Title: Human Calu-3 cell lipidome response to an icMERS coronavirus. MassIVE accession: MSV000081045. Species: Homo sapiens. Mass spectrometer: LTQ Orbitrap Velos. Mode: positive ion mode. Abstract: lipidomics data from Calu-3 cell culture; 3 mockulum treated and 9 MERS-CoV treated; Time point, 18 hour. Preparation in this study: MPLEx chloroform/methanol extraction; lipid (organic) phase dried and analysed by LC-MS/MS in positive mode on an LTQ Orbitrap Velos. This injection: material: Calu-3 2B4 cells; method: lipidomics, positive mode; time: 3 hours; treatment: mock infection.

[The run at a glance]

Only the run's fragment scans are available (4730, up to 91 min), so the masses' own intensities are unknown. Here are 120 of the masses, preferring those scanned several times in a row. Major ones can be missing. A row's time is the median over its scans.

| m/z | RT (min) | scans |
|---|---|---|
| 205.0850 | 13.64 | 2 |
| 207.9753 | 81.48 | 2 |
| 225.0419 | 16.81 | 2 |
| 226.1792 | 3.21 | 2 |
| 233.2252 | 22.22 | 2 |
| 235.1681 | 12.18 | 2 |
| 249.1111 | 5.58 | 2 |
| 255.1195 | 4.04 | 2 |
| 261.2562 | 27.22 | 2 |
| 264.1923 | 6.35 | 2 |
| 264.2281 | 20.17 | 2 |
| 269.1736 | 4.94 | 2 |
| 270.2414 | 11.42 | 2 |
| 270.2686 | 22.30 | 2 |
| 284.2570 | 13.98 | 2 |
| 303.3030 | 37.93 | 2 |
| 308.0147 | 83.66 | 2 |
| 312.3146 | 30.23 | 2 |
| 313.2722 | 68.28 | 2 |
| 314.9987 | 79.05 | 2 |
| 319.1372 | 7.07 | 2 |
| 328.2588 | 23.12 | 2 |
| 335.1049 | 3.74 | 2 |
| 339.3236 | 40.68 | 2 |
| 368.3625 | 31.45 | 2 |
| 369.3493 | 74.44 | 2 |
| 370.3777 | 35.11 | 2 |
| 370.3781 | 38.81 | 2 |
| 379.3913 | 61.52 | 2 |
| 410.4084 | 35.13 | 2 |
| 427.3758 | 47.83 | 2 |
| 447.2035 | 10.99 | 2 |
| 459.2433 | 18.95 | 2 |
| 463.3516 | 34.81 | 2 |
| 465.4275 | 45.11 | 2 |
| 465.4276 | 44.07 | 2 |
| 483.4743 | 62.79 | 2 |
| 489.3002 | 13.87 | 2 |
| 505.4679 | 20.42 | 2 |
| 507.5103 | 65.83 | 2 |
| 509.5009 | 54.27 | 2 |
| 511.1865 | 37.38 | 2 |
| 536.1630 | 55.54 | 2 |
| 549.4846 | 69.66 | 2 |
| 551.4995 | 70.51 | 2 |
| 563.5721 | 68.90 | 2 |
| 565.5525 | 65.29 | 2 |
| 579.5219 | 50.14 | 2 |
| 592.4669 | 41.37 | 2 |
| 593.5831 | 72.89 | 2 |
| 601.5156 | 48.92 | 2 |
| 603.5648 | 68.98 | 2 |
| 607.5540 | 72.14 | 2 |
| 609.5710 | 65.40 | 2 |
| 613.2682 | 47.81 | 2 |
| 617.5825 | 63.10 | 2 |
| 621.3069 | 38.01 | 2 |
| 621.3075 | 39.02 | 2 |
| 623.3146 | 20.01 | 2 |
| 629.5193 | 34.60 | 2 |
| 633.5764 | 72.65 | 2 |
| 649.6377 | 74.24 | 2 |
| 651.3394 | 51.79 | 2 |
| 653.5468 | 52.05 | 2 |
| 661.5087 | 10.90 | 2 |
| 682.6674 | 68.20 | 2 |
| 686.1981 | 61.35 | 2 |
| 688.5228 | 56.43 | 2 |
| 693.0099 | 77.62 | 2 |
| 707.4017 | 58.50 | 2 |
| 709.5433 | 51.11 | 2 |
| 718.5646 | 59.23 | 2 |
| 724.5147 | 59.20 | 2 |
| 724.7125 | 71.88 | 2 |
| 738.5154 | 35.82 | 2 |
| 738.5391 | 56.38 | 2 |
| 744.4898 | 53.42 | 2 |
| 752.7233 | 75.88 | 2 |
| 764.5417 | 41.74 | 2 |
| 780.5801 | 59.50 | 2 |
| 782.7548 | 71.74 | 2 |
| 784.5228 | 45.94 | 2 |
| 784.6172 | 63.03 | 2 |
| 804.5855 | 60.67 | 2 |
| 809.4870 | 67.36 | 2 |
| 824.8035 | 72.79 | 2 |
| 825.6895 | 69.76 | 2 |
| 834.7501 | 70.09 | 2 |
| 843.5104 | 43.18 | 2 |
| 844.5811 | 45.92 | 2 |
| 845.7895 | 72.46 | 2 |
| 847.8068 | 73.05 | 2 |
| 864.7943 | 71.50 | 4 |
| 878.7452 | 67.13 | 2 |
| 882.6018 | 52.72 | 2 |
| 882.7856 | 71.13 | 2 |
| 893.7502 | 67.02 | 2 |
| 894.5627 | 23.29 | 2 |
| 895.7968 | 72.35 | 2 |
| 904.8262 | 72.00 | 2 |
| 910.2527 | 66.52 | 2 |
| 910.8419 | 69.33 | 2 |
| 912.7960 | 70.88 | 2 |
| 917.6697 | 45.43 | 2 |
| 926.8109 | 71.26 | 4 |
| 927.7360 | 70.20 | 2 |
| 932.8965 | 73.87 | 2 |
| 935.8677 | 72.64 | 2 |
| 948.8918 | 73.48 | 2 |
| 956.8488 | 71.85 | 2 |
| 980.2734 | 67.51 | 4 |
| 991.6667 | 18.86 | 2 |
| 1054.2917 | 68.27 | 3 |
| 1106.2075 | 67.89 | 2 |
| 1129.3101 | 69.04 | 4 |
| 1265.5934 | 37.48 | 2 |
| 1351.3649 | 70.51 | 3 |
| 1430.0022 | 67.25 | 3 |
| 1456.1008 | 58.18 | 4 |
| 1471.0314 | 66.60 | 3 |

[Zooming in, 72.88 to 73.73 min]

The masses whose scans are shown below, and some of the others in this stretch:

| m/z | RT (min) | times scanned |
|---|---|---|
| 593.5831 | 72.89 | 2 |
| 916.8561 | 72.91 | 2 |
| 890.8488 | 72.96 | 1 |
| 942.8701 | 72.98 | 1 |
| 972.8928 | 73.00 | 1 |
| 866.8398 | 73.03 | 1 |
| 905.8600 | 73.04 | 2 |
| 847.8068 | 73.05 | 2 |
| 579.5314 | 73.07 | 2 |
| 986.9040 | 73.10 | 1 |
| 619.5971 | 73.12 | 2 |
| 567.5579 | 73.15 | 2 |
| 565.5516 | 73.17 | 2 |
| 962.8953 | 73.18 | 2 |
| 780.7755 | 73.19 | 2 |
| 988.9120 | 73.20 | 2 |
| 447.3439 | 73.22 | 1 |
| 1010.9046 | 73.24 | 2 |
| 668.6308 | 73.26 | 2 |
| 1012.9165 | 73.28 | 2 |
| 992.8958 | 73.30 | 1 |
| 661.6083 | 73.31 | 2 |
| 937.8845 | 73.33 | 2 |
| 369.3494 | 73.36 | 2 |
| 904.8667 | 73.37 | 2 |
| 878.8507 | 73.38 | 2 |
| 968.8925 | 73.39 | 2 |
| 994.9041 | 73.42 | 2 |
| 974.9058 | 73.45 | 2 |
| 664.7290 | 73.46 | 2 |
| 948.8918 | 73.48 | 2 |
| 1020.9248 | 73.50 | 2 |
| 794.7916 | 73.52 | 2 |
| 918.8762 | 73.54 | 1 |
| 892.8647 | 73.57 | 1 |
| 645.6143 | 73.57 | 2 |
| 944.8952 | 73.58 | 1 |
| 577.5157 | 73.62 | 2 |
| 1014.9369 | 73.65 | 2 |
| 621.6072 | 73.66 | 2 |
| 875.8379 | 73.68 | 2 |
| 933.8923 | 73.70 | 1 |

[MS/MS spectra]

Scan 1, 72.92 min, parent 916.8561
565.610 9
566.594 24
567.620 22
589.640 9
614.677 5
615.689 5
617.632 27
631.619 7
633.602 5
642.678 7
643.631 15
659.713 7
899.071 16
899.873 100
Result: Best ion formula, uncertain: C59H112NO5+. What was isolated is the M+2 isotope of that ion.

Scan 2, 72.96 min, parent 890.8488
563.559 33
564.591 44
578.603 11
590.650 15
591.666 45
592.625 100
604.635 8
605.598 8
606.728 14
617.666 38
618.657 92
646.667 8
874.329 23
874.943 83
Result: Best ion formula, uncertain: C57H112NO5+.

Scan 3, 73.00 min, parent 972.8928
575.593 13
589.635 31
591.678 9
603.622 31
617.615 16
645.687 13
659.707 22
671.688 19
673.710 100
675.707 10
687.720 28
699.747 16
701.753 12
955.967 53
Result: Best ion formula, uncertain: C62H118NO6+. This scan alone may not settle the call.

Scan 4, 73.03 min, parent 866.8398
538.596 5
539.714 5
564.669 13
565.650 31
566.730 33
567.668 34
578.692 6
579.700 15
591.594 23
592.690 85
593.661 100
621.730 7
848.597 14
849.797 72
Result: Best ion formula, uncertain: C55H110NO5+. What was isolated is the M+2 isotope of that ion.

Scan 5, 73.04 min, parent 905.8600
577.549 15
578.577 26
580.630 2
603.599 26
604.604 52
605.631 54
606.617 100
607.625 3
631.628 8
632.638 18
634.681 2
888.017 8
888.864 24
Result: Best ion formula, uncertain: C57H113N2O5+. This scan alone may not settle the call. (p = 0.73).
Peak assignments:
m/z 604.604 C40H78NO2+
m/z 605.631 C40H81N2O+
m/z 606.617 C40H80NO2+

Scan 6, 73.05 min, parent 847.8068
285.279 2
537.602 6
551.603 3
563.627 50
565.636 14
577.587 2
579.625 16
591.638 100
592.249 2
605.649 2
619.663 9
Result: Best ion formula, uncertain: C55H107O5+. This scan alone may not settle the call.

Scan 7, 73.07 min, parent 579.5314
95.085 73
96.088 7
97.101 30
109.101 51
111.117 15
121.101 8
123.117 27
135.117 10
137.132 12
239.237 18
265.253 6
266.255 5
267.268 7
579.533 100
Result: Best ion formula, uncertain: C37H71O4+.
Peak assignments:
m/z 95.085 C7H11+
m/z 97.101 C7H13+
m/z 109.101 C8H13+
m/z 111.117 C8H15+
m/z 121.101 C9H13+
m/z 123.117 C9H15+
m/z 135.117 C10H15+
m/z 137.132 C10H17+
m/z 239.237 C16H31O+
m/z 265.253 C18H33O+
m/z 267.268 C18H35O+
m/z 579.533 precursor

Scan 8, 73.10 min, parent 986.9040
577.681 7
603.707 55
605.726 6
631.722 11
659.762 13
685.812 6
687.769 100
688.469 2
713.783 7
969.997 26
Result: Composition C63H120NO6+; not identified further. This scan alone may not settle the call.

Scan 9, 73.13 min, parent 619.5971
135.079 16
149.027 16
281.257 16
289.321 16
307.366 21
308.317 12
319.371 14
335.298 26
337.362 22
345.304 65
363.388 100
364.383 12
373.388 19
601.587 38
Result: Mass differences fit H2O to 601.587. No confident formula. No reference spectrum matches.

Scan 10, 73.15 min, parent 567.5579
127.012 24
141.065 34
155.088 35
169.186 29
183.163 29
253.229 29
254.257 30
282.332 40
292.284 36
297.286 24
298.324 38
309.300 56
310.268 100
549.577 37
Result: Best ion formula, uncertain: C39H71N2+. This scan alone may not settle the call.

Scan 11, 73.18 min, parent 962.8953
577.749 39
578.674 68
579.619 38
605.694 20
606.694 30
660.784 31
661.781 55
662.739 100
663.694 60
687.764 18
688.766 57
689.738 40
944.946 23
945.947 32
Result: Best ion formula, uncertain: C61H118NO6+. What was isolated is the M+2 isotope of that ion.

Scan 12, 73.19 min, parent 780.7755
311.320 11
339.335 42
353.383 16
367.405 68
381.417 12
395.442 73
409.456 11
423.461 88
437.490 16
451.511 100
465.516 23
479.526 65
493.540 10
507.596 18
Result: Best ion formula, uncertain: C50H102NO4+. This scan alone may not settle the call. Much of the strong signal is not assigned to this ion.

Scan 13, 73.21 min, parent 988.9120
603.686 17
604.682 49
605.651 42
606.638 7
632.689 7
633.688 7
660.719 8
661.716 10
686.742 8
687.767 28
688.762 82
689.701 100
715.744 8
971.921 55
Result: Best ion formula, uncertain: C63H120NO6+. What was isolated is the M+2 isotope of that ion.

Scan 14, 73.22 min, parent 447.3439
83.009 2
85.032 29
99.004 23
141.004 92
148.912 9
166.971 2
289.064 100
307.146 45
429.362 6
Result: Best ion formula, uncertain: C28H47O4+. This scan alone may not settle the call. Much of the strong signal is not assigned to this ion.

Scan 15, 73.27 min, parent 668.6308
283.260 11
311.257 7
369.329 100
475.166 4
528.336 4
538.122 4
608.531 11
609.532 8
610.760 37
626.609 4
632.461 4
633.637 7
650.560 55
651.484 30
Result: Best ion formula, uncertain: C45H82NO2+. This scan alone may not settle the call.

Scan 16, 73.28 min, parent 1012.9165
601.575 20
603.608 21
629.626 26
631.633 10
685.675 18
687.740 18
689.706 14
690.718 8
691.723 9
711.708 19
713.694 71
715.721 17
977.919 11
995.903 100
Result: Best ion formula, uncertain: C65H122NO6+. This scan alone may not settle the call.

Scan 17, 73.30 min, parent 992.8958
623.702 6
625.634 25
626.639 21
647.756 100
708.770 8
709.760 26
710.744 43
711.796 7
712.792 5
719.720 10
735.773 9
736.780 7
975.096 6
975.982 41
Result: Best ion formula, uncertain: C65H118NO5+. This scan alone may not settle the call.

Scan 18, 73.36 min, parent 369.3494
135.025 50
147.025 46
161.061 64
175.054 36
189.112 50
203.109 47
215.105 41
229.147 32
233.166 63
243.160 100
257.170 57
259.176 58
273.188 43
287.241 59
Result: Composition C27H45+; not identified further. This scan alone may not settle the call. Much of the strong signal is not assigned to this ion.

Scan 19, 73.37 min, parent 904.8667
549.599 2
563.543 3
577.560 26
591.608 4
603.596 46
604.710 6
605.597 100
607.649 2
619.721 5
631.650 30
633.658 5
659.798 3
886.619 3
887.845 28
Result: Best ion formula, uncertain: C58H114NO5+. This scan alone may not settle the call.

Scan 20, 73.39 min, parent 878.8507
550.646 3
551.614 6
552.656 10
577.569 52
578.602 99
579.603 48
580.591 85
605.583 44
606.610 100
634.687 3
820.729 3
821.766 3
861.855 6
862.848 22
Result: Best ion formula, uncertain: C56H112NO5+.

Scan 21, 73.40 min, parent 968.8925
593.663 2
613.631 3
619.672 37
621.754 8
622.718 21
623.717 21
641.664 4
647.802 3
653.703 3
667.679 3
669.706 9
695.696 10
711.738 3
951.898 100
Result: Best ion formula, uncertain: C63H118NO5+. This scan alone may not settle the call. (p = 0.70).
Peak assignments:
m/z 619.672 C43H87O+
m/z 695.696 C48H89NO+•
m/z 951.898 C63H117NO4+•

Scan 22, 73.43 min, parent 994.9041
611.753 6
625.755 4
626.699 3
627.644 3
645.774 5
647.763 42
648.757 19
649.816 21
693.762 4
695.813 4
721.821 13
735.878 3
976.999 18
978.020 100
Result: Best ion formula, uncertain: C65H118NO5+. What was isolated is the M+2 isotope of that ion.

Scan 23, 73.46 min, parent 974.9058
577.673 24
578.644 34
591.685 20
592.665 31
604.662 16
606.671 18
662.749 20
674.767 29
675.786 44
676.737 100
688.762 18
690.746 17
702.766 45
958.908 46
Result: Best ion formula, uncertain: C62H120NO6+.

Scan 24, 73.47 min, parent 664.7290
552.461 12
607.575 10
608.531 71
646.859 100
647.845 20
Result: Likely inorganic or metal-containing ion. (p = 0.80)

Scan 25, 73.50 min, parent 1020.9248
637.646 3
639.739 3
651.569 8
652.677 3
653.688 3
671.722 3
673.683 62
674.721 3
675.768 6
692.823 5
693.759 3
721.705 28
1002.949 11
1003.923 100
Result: Best ion formula, uncertain: C67H122NO5+. This scan alone may not settle the call.

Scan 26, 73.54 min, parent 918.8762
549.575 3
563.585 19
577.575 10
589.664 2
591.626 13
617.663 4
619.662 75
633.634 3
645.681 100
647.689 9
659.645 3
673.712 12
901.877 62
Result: Best ion formula, uncertain: C59H116NO5+. This scan alone may not settle the call.

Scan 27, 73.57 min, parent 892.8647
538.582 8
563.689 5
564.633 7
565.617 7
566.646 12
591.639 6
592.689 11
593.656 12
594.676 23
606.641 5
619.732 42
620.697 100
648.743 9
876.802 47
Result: Best ion formula, uncertain: C57H114NO5+.

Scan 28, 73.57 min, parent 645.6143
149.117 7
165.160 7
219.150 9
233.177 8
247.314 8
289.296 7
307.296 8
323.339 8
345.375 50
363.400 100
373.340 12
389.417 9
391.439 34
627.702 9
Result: Best ion formula, uncertain: C43H81O3+.

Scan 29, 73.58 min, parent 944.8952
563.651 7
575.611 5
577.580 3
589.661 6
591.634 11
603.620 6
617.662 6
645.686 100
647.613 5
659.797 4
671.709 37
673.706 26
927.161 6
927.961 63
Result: Best ion formula, uncertain: C61H118NO5+. This scan alone may not settle the call.

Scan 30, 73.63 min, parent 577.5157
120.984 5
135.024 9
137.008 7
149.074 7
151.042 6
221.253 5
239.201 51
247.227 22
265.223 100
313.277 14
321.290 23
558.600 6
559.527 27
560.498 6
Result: Composition C37H69O4+; not identified further. This scan alone may not settle the call.

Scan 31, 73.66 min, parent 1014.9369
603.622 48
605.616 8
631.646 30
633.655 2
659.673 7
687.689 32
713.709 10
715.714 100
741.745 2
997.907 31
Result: Best ion formula, uncertain: C65H124NO6+.

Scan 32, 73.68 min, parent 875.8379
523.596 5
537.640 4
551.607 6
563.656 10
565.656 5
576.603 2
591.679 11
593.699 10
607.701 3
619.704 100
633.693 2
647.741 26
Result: Composition C57H111O5+; not identified further. This scan alone may not settle the call. Much of the strong signal is not assigned to this ion.

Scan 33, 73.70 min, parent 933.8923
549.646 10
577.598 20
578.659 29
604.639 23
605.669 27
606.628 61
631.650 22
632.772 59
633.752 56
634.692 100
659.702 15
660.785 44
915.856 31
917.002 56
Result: Best ion formula, uncertain: C59H117N2O5+. This scan alone may not settle the call.

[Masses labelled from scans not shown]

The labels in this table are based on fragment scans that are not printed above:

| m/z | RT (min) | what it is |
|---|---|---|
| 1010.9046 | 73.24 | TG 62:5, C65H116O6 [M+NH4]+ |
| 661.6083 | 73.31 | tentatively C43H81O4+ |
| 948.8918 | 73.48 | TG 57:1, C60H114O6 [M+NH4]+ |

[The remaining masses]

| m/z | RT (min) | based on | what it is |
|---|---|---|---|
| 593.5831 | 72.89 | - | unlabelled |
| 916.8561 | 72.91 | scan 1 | perhaps an isotope peak of C59H112NO5+ |
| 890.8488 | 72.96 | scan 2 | tentatively C57H112NO5+ |
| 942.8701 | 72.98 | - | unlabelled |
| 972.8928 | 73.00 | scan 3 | tentatively C62H118NO6+ |
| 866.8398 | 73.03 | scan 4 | perhaps an isotope peak of C55H110NO5+ |
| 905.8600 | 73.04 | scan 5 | tentatively C57H113N2O5+ |
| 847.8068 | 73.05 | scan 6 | tentatively C55H107O5+ |
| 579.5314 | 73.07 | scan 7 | tentatively C37H71O4+ |
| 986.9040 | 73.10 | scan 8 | probably C63H120NO6+ |
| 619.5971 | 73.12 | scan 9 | unlabelled |
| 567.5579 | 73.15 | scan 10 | tentatively C39H71N2+ |
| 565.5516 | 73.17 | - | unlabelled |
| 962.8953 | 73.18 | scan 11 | perhaps an isotope peak of C61H118NO6+ |
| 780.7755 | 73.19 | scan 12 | tentatively C50H102NO4+ (the spectrum may be mixed) |
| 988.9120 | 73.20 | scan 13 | perhaps an isotope peak of C63H120NO6+ |
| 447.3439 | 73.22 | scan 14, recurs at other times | tentatively C28H47O4+ (the spectrum may be mixed) (perhaps background, or a peak's tail) |
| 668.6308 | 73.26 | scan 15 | tentatively C45H82NO2+ |
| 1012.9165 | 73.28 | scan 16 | tentatively C65H122NO6+ |
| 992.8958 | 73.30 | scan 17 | tentatively C65H118NO5+ |
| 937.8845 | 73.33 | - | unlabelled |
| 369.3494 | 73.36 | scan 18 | probably C27H45+ (the spectrum may be mixed) |
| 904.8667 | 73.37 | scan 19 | tentatively C58H114NO5+ |
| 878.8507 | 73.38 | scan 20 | tentatively C56H112NO5+ |
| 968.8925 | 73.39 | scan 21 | tentatively C63H118NO5+ |
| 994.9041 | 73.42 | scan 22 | perhaps an isotope peak of C65H118NO5+ |
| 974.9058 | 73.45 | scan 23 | tentatively C62H120NO6+ |
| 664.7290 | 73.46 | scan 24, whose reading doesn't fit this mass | unlabelled |
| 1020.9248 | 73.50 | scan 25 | tentatively C67H122NO5+ |
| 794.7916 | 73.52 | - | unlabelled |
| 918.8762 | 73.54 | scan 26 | tentatively C59H116NO5+ |
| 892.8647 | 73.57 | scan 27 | tentatively C57H114NO5+ |
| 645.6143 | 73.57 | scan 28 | tentatively C43H81O3+ |
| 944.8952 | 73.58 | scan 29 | tentatively C61H118NO5+ |
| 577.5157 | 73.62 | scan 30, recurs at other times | probably C37H69O4+ (perhaps background, or a peak's tail) |
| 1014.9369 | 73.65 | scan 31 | tentatively C65H124NO6+ |
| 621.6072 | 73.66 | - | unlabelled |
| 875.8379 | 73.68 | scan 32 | probably C57H111O5+ (the spectrum may be mixed) |
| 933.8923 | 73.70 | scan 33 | tentatively C59H117N2O5+ |